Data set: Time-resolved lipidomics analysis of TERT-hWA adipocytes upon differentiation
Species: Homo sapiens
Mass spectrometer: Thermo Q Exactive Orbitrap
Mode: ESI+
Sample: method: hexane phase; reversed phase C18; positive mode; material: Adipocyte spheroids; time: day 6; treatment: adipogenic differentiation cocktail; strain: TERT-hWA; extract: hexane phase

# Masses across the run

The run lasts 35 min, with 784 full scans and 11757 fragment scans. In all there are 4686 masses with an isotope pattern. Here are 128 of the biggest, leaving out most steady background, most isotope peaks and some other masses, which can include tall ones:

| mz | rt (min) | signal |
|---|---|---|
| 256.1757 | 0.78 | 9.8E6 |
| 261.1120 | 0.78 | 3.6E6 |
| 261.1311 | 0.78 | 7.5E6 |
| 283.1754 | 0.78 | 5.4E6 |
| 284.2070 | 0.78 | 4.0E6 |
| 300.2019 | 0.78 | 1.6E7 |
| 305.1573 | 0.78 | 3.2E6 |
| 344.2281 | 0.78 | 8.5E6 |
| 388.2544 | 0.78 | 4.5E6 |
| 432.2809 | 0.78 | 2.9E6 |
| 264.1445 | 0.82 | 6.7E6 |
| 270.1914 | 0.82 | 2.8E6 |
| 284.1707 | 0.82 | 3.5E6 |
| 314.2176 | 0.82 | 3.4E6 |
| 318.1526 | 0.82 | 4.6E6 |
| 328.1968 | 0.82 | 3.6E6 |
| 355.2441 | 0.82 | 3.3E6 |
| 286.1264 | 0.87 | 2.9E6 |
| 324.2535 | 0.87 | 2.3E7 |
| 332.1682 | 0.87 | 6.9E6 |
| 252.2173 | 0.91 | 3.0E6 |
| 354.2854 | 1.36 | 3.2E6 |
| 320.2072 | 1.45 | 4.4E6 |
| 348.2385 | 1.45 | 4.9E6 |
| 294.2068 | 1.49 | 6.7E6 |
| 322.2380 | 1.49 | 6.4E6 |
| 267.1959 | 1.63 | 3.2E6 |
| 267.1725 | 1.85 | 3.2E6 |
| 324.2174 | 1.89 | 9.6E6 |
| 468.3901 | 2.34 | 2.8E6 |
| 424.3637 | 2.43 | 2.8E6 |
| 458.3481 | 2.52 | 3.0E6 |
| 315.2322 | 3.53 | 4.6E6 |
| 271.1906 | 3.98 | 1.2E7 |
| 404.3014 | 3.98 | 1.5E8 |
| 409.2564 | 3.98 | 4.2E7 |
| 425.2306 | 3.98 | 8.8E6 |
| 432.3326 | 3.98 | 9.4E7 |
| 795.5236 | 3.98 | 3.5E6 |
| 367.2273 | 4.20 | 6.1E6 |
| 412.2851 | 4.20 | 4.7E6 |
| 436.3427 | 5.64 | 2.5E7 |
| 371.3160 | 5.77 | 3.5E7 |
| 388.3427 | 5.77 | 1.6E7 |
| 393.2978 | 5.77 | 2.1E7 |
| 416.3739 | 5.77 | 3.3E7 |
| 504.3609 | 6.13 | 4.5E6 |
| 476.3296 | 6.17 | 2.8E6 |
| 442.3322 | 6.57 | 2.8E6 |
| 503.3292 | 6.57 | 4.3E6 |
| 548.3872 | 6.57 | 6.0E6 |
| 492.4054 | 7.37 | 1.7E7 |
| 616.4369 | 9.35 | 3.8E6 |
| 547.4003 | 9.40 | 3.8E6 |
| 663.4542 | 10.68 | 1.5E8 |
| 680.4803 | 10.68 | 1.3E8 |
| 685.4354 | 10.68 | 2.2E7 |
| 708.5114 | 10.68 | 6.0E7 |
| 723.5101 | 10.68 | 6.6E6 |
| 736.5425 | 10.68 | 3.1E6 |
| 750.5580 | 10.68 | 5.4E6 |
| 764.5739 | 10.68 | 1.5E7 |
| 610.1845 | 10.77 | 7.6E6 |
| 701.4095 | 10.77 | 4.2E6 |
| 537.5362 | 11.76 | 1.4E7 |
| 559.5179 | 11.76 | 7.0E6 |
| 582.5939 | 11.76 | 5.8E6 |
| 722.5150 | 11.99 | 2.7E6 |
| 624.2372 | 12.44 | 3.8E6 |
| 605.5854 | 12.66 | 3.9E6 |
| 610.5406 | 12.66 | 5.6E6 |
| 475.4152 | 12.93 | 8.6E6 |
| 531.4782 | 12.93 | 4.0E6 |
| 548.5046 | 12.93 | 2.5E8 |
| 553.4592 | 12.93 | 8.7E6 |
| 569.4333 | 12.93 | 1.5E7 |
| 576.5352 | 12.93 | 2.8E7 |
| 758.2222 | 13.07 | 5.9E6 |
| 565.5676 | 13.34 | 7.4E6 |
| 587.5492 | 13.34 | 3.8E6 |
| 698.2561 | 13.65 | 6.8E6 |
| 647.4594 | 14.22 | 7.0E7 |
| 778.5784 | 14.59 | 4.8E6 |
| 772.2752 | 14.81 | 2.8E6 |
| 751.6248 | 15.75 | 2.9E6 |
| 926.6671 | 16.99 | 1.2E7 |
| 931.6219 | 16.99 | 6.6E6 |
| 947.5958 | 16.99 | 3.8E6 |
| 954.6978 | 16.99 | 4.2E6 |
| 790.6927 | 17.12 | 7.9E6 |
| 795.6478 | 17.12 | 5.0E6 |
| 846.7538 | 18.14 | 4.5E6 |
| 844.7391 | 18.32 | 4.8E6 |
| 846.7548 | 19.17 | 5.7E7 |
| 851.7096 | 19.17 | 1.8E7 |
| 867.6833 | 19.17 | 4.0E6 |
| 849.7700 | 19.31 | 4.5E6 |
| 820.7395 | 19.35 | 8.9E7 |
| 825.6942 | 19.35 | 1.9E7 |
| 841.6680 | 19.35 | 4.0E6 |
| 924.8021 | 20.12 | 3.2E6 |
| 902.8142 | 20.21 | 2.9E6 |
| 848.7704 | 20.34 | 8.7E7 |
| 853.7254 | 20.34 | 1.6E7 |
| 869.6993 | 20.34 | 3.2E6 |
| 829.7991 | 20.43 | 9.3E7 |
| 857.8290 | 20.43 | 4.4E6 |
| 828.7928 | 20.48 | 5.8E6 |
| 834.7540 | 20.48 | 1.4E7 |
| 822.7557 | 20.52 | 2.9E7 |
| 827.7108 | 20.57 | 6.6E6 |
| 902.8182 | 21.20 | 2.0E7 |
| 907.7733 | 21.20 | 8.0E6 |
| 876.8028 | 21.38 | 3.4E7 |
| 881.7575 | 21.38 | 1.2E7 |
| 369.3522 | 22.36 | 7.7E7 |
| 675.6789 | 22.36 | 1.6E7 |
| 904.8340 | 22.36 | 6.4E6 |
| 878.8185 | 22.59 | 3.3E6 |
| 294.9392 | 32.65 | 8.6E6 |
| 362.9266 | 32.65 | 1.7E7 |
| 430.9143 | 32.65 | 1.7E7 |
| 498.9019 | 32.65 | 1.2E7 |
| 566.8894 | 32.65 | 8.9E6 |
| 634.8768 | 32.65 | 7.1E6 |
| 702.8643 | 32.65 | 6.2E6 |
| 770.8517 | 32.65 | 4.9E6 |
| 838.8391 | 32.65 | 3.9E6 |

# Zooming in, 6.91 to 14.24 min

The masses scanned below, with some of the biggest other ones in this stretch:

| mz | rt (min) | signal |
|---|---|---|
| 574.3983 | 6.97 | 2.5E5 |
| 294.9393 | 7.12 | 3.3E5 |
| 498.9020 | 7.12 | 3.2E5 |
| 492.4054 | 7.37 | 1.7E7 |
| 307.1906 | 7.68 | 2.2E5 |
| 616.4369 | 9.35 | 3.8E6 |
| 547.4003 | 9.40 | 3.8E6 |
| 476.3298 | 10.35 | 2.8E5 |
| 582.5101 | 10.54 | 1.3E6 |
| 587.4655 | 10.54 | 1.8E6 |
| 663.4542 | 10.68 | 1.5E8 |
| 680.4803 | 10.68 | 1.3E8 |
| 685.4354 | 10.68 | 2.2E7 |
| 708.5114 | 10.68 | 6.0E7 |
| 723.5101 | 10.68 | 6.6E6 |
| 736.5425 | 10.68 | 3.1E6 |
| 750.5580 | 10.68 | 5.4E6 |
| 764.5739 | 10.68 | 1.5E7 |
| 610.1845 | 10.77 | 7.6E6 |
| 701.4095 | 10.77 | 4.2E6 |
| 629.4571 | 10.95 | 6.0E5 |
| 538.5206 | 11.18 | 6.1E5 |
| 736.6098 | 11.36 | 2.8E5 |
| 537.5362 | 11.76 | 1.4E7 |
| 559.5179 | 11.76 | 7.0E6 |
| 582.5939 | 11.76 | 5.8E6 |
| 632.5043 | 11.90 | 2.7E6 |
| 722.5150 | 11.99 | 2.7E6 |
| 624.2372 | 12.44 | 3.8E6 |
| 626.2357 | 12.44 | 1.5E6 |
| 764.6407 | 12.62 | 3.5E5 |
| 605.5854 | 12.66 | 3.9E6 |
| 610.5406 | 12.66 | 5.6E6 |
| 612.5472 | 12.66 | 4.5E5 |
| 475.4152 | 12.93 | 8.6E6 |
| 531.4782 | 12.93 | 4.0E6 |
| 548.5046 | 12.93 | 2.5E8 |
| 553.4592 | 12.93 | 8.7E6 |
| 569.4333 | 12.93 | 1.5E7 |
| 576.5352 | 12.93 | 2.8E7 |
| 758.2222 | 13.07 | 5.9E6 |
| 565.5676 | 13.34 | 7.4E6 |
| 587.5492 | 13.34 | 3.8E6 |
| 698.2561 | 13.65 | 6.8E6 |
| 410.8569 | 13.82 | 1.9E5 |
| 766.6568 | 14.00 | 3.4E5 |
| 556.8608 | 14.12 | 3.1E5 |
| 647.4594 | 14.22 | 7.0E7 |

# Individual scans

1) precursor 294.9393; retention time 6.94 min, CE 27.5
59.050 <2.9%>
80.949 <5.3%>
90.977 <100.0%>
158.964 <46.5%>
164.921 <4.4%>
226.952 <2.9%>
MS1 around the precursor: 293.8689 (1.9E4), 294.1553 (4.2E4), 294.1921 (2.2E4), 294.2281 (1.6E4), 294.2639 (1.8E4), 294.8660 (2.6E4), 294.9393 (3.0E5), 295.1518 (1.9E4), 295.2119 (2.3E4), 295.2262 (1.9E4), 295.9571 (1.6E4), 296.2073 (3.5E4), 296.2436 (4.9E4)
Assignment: Likely salt cluster ion.

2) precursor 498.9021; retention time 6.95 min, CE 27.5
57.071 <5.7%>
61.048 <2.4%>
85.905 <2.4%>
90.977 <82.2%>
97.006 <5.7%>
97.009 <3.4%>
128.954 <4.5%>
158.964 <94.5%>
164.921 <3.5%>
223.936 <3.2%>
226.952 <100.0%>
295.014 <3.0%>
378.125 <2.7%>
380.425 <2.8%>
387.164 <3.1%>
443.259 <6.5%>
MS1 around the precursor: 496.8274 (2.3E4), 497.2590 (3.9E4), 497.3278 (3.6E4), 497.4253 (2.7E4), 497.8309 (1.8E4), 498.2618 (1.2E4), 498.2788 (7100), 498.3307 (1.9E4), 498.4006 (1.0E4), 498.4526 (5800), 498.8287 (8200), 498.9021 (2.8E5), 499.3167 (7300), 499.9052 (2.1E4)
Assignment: Likely salt cluster ion.

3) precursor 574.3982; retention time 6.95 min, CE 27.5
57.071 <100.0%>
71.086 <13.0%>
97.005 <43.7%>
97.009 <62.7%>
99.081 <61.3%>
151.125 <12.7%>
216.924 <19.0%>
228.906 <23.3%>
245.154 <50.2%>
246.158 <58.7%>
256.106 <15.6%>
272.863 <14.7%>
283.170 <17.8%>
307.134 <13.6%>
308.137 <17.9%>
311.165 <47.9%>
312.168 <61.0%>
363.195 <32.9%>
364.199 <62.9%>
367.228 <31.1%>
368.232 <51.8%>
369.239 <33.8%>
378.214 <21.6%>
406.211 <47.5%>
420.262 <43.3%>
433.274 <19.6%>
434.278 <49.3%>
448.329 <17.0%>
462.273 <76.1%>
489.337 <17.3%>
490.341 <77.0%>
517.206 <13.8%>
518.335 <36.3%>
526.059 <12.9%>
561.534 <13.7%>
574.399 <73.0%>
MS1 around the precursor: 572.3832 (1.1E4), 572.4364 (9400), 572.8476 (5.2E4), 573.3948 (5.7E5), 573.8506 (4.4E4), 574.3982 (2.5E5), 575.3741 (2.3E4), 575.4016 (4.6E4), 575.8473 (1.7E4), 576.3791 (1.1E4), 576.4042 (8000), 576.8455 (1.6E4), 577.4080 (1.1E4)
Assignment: Ion formula probably C38H53O4+. The selected precursor is its M+1 isotope peak.

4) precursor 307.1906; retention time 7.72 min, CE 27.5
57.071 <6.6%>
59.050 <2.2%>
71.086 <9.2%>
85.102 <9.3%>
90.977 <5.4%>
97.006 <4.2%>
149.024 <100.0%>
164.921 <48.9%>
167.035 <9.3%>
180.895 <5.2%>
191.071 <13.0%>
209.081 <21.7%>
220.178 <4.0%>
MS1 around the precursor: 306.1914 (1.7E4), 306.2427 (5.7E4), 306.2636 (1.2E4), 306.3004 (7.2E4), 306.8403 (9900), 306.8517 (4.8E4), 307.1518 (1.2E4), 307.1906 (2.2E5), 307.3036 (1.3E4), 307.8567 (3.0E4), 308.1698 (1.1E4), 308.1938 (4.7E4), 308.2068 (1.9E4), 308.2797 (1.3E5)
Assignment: Ion C18H27O4+, likely [M+H]+ of C18H26O4; structure open. Likely class: Benzene and substituted derivatives.
Peak assignments:
- m/z 209.081 C11H13O4+ loss of C7H14
- m/z 191.071 C11H11O3+
- m/z 167.035 C8H7O4+
- m/z 149.024 C8H5O3+
- m/z 85.102 C6H13+
- m/z 71.086 C5H11+
- m/z 57.071 C4H9+

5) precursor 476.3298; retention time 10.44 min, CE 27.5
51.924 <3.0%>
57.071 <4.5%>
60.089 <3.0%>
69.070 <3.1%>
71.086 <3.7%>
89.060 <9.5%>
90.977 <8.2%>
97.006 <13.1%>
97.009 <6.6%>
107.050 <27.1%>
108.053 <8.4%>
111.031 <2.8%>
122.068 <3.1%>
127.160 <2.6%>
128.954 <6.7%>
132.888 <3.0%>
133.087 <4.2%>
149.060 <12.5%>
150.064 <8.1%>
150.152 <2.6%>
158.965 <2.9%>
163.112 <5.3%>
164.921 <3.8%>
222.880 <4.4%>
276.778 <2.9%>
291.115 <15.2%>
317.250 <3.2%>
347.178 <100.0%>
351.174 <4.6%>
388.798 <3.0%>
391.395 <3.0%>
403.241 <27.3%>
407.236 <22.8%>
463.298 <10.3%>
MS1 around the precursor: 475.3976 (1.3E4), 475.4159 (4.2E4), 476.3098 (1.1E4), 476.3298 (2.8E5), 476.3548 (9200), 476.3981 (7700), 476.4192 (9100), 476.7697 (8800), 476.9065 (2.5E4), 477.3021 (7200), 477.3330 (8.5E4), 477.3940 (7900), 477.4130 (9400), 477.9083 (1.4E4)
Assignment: Tentatively bis(2,4-ditert-butylphenyl) hydrogen phosphite, CC(C)(C)c1ccc(OP(O)Oc2ccc(C(C)(C)C)cc2C(C)(C)C)c(C(C)(C)C)c1 (C28H43O3P, [M+NH4]+). Likely class: Benzene and substituted derivatives. This scan alone may not settle the call.
Peak assignments:
- m/z 403.241 C24H36O3P+ loss of C4H11N
- m/z 347.178 C20H28O3P+
- m/z 291.115 C16H20O3P+
- m/z 97.006 CH6O3P+
- m/z 57.071 C4H9+
Chance of each structure for C28H43O3P [M+NH4]+:
- bis(2,4-ditert-butylphenyl) hydrogen phosphite, CC(C)(C)c1ccc(OP(O)Oc2ccc(C(C)(C)C)cc2C(C)(C)C)c(C(C)(C)C)c1 (0.52)
- something else (0.48)

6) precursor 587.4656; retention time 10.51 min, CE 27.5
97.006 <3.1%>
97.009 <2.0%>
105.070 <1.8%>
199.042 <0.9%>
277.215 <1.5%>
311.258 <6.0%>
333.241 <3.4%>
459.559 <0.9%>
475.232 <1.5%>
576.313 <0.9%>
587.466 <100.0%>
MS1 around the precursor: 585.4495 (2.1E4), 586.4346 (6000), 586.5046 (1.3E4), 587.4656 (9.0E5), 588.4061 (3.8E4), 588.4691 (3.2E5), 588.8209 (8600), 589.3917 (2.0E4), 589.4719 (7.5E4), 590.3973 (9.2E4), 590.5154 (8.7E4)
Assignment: Ion C35H64NaO5+, likely [M+Na]+ of C35H64O5; structure open. Likely class: Glycerolipids.
Peak assignments:
- m/z 587.466 C35H64NaO5+ (precursor)
- m/z 333.241 C19H34NaO3+
- m/z 311.258 C19H35O3+
- m/z 277.215 C16H30NaO2+
- m/z 105.070 C8H9+

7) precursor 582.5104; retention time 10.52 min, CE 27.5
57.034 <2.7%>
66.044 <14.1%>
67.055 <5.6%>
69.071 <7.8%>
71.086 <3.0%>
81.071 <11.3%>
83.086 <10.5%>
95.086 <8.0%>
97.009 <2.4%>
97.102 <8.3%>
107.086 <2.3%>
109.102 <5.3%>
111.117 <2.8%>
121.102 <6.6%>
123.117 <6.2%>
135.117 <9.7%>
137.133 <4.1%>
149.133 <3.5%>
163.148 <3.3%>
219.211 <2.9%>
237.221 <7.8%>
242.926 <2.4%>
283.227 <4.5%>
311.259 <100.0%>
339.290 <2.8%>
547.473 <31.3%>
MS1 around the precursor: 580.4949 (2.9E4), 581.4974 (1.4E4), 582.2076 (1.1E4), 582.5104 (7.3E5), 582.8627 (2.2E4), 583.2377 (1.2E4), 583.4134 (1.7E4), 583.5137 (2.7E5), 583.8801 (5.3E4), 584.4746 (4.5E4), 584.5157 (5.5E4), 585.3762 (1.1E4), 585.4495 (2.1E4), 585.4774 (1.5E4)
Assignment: Elutes with scan 6, and together they fit one molecule, C35H64O5, as [M+Na]+ there and [M+NH4]+ here. [M+NH4]+ of DG 16:1_16:1, C35H64O5 (rule-based lipid annotation).
Peak assignments:
- m/z 547.473 C35H63O4+ loss of H2O + NH3
- m/z 311.259 C19H35O3+
- m/z 283.227 C17H31O3+
- m/z 237.221 C16H29O+
- m/z 137.133 C10H17+
- m/z 135.117 C10H15+
- m/z 123.117 C9H15+
- m/z 121.102 C9H13+
- m/z 109.102 C8H13+
- m/z 97.102 C7H13+
- m/z 95.086 C7H11+
- m/z 83.086 C6H11+
- m/z 81.071 C6H9+
- m/z 69.071 C5H9+
- m/z 67.055 C5H7+

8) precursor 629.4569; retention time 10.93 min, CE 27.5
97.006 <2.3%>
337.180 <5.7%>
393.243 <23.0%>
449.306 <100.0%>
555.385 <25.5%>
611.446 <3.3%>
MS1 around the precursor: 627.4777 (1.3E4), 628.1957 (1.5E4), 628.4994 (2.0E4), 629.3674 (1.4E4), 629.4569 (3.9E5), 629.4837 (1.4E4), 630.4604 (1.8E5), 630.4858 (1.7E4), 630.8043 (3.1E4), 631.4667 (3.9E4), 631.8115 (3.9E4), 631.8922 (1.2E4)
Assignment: Formula C34H64N2O6S ([M+H]+), rings plus double bonds: 4. No structure assigned.
Peak assignments:
- m/z 555.385 C30H55N2O5S+ loss of C4H10O
- m/z 449.306 C22H45N2O5S+
- m/z 393.243 C18H37N2O5S+
- m/z 337.180 C14H29N2O5S+

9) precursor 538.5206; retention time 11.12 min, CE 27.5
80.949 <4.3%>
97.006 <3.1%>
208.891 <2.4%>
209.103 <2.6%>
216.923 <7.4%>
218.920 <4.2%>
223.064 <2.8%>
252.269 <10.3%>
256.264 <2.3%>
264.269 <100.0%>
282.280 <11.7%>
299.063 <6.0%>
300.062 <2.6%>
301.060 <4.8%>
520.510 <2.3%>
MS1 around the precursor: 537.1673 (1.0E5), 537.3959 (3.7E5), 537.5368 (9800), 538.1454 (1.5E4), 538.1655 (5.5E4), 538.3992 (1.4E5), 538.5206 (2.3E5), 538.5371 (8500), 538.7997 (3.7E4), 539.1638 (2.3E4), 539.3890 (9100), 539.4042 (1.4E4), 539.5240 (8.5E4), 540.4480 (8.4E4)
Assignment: Likely the lipid Cer 34:1;O2 (C34H67NO3, [M+H]+). The spectrum may be mixed.
Peak assignments:
- m/z 282.280 C18H36NO+
- m/z 264.269 C18H34N+
- m/z 252.269 C17H34N+

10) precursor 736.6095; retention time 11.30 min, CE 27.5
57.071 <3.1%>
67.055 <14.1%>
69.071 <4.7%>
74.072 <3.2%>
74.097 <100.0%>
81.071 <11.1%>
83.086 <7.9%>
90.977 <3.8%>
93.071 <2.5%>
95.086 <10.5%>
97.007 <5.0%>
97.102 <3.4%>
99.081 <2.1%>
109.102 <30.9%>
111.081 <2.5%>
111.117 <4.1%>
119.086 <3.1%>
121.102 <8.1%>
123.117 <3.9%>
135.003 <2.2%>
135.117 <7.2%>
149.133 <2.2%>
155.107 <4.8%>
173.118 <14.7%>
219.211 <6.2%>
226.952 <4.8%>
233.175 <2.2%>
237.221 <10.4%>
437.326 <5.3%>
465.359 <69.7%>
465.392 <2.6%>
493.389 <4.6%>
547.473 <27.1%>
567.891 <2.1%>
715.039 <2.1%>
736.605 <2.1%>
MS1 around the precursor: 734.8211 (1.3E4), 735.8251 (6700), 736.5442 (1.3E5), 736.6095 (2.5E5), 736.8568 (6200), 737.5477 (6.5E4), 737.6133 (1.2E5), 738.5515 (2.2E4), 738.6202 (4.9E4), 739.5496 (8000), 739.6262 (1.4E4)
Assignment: Ion formula C44H82NO7+; adduct and structure open. Likely class: Glycerolipids.
Peak assignments:
- m/z 736.605 C44H82NO7+ (precursor)
- m/z 547.473 C35H63O4+
- m/z 465.359 C28H49O5+
- m/z 219.211 C16H27+
- m/z 173.118 C9H17O3+
- m/z 155.107 C9H15O2+
- m/z 135.117 C10H15+
- m/z 121.102 C9H13+
- m/z 111.117 C8H15+
- m/z 109.102 C8H13+
- m/z 95.086 C7H11+
- m/z 83.086 C6H11+
- m/z 81.071 C6H9+
- m/z 69.071 C5H9+
- m/z 67.055 C5H7+

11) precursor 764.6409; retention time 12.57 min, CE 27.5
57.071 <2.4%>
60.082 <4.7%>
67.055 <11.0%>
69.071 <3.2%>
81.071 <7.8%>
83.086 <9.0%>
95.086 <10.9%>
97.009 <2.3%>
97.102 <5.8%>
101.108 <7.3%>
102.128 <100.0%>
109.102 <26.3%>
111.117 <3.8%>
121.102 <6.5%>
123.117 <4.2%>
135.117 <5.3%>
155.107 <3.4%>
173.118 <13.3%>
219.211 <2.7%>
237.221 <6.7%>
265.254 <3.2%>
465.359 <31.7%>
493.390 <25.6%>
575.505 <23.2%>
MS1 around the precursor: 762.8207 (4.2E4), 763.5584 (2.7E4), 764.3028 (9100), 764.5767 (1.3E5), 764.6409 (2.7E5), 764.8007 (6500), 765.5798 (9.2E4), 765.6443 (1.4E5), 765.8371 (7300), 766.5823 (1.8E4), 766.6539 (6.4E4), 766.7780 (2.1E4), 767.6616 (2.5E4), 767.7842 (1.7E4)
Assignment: Ion formula C46H86NO7+; adduct and structure open. Likely class: Glycerolipids.
Peak assignments:
- m/z 575.505 C37H67O4+
- m/z 493.390 C30H53O5+
- m/z 465.359 C28H49O5+
- m/z 237.221 C16H29O+
- m/z 173.118 C9H17O3+
- m/z 135.117 C10H15+
- m/z 123.117 C9H15+
- m/z 121.102 C9H13+
- m/z 109.102 C8H13+
- m/z 97.102 C7H13+
- m/z 95.086 C7H11+
- m/z 83.086 C6H11+
- m/z 81.071 C6H9+
- m/z 67.055 C5H7+

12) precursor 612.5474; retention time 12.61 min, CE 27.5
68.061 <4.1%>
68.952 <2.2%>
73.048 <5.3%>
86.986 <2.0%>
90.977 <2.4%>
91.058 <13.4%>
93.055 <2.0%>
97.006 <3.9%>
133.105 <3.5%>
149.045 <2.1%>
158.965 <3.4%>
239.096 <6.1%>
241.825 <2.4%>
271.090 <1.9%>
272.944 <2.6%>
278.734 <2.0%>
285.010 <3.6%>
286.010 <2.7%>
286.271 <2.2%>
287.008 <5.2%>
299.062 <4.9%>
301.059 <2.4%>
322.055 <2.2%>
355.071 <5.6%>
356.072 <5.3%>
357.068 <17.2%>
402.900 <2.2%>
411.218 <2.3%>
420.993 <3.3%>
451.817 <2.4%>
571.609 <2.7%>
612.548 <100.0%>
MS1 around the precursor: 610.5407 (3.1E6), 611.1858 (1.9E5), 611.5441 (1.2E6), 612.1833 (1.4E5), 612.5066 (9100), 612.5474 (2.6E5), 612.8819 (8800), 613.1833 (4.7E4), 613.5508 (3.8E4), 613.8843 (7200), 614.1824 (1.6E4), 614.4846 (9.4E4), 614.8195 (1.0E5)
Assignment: By mass alone: 149.045 C5H9O5+, 93.055 C3H9O3+.

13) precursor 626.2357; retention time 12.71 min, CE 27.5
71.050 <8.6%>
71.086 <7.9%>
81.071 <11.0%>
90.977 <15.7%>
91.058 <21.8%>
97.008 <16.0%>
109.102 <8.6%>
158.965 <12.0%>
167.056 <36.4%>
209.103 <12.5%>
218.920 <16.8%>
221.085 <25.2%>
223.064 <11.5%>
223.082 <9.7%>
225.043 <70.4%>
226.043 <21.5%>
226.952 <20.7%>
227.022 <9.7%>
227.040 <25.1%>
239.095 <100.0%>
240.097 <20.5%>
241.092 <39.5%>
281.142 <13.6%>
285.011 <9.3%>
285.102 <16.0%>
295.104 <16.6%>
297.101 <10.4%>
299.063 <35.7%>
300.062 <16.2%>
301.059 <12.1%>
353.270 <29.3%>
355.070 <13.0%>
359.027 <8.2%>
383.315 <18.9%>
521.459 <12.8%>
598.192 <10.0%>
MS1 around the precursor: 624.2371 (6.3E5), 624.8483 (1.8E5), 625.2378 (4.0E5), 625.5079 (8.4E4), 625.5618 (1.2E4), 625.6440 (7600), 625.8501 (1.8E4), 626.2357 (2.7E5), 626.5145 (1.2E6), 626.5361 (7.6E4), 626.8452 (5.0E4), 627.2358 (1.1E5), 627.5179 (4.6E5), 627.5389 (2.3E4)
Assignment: By mass alone: 109.102 C8H13+, 81.071 C6H9+, 71.086 C5H11+, 71.050 C4H7O+. The spectrum may be mixed.

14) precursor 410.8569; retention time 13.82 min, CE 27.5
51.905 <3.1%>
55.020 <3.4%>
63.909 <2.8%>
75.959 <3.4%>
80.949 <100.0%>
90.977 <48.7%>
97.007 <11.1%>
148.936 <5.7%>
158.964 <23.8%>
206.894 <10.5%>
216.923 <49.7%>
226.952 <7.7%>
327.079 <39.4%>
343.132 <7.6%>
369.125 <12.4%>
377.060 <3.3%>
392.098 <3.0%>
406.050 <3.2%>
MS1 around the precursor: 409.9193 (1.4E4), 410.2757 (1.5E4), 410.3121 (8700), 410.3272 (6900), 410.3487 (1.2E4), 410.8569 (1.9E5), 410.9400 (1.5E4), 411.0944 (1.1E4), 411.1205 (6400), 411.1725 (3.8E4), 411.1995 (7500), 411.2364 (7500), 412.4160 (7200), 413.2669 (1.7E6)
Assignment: Likely salt cluster ion: C4H4O8Cl2Na7+.

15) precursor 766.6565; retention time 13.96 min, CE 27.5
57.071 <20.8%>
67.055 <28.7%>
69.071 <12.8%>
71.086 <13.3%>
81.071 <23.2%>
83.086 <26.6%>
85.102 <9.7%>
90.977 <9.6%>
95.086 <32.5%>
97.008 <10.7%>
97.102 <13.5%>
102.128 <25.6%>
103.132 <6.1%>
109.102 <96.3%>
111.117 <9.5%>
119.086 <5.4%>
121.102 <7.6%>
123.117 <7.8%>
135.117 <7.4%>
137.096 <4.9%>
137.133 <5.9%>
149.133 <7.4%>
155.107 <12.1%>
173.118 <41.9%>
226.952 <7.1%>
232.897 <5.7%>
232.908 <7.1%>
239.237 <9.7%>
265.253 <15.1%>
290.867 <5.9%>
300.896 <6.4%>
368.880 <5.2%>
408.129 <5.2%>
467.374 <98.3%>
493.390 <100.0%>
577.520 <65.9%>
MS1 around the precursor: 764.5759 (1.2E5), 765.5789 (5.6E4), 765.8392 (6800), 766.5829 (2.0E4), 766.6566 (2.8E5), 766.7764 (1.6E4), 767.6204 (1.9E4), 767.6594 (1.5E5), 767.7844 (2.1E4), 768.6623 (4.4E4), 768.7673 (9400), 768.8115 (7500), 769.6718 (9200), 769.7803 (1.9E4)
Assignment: Ion formula C46H88NO7+; adduct and structure open. Likely class: Glycerolipids.
Peak assignments:
- m/z 577.520 C37H69O4+
- m/z 493.390 C30H53O5+
- m/z 467.374 C28H51O5+
- m/z 265.253 C18H33O+
- m/z 239.237 C16H31O+
- m/z 173.118 C9H17O3+
- m/z 155.107 C9H15O2+
- m/z 149.133 C11H17+
- m/z 137.133 C10H17+
- m/z 137.096 C9H13O+
- m/z 135.117 C10H15+
- m/z 123.117 C9H15+
- m/z 121.102 C9H13+
- m/z 119.086 C9H11+
- m/z 111.117 C8H15+
- m/z 109.102 C8H13+
- m/z 97.102 C7H13+
- m/z 95.086 C7H11+
- m/z 85.102 C6H13+
- m/z 83.086 C6H11+
- m/z 81.071 C6H9+
- m/z 71.086 C5H11+
- m/z 69.071 C5H9+
- m/z 67.055 C5H7+
- m/z 57.071 C4H9+

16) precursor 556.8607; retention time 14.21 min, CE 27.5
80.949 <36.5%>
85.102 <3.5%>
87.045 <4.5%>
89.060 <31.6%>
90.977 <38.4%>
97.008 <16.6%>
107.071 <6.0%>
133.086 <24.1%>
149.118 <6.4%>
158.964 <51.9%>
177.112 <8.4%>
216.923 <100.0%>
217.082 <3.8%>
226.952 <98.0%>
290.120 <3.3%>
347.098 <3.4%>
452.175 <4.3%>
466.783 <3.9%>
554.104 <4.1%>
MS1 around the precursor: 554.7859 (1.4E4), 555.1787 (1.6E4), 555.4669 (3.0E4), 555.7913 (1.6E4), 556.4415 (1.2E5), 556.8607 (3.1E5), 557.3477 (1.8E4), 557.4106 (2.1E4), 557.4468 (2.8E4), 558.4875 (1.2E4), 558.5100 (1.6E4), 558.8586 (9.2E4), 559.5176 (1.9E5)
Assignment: Likely inorganic or metal-containing ion.

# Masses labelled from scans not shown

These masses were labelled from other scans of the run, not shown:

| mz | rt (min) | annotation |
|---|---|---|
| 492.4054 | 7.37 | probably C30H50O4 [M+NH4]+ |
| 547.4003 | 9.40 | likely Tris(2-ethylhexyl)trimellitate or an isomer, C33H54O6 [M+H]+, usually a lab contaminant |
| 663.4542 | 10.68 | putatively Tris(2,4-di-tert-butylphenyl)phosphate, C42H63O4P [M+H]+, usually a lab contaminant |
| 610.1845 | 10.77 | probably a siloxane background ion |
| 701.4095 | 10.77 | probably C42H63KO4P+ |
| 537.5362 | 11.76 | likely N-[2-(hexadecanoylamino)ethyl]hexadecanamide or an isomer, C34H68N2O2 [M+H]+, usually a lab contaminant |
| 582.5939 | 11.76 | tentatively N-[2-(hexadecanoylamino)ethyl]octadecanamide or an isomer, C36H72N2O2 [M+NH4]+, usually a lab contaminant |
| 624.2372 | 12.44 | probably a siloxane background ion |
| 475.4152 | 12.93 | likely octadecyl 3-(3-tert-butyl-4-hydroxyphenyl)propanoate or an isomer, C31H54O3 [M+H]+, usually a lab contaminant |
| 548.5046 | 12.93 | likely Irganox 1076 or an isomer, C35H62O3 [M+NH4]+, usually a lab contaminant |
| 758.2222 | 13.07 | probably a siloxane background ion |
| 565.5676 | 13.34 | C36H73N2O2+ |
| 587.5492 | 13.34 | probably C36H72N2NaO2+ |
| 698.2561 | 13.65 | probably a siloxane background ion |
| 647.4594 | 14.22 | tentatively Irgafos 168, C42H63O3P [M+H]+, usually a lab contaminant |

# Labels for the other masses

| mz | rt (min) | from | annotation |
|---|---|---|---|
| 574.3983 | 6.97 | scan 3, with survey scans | probably an isotope peak of 573.3949 |
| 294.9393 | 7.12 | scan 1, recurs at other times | probably a salt cluster ion (perhaps background, or a peak's tail) |
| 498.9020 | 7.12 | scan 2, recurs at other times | probably a salt cluster ion (perhaps background, or a peak's tail) |
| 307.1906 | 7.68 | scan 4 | probably C18H26O4 [M+H]+ |
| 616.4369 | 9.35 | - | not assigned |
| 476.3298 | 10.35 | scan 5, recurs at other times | tentatively bis(2,4-ditert-butylphenyl) hydrogen phosphite, C28H43O3P [M+NH4]+, usually a lab contaminant (perhaps background, or a peak's tail) |
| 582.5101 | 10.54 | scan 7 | DG 16:1_16:1, C35H64O5 [M+NH4]+ |
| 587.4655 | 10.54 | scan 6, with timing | probably [M+Na]+ of the molecule that gives 582.5101 (DG 16:1_16:1) |
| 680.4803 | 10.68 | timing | probably [M+NH4]+ of the molecule that gives 663.4542 (putatively Tris(2,4-di-tert-butylphenyl)phosphate), usually a lab contaminant |
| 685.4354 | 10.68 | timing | probably [M+Na]+ of the molecule that gives 663.4542 (putatively Tris(2,4-di-tert-butylphenyl)phosphate), usually a lab contaminant |
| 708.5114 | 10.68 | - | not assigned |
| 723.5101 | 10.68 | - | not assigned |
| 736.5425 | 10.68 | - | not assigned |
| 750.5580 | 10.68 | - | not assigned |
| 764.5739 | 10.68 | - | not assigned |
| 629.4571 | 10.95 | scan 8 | probably C34H64N2O6S [M+H]+ |
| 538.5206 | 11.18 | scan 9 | likely Cer 34:1;O2, C34H67NO3 [M+H]+ (the spectrum may be mixed) |
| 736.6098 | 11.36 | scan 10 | C44H82NO7+ |
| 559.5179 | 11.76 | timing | probably [M+Na]+ of the molecule that gives 537.5362 (likely N-[2-(hexadecanoylamino)ethyl]hexadecanamide or an isomer), usually a lab contaminant |
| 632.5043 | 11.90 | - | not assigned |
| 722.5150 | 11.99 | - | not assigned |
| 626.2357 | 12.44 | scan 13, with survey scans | probably an isotope peak of 624.2372 |
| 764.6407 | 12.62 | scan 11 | C46H86NO7+ |
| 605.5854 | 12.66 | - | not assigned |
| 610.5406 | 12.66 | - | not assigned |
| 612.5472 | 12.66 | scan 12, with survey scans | probably an isotope peak of 610.5406 |
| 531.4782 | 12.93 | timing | probably [M+H]+ of the molecule that gives 548.5046 (likely Irganox 1076 or an isomer), usually a lab contaminant |
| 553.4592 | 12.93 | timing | probably [M+Na]+ of the molecule that gives 548.5046 (likely Irganox 1076 or an isomer), usually a lab contaminant |
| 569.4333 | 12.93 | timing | probably [M+K]+ of the molecule that gives 548.5046 (likely Irganox 1076 or an isomer), usually a lab contaminant |
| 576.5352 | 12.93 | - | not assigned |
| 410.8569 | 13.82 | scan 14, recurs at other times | probably a salt cluster ion (perhaps background, or a peak's tail) |
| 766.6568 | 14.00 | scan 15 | C46H88NO7+ |
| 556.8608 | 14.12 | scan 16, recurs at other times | probably an inorganic or metal-containing ion (perhaps background, or a peak's tail) |

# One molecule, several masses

- At 10.54 min, 2 masses probably come from one molecule, DG 16:1_16:1 (C35H64O5): 582.5101 [M+NH4]+ and 587.4655 [M+Na]+.
- At 10.68 min, 3 masses probably come from one molecule, putatively Tris(2,4-di-tert-butylphenyl)phosphate (C42H63O4P), usually a lab contaminant: 663.4542 [M+H]+, 685.4354 [M+Na]+ and 680.4803 [M+NH4]+.
- At 11.76 min, 2 masses probably come from one molecule, likely N-[2-(hexadecanoylamino)ethyl]hexadecanamide or an isomer (C34H68N2O2), usually a lab contaminant: 537.5362 [M+H]+ and 559.5179 [M+Na]+.
- At 12.93 min, 4 masses probably come from one molecule, likely Irganox 1076 or an isomer (C35H62O3), usually a lab contaminant: 548.5046 [M+NH4]+, 531.4782 [M+H]+, 553.4592 [M+Na]+ and 569.4333 [M+K]+.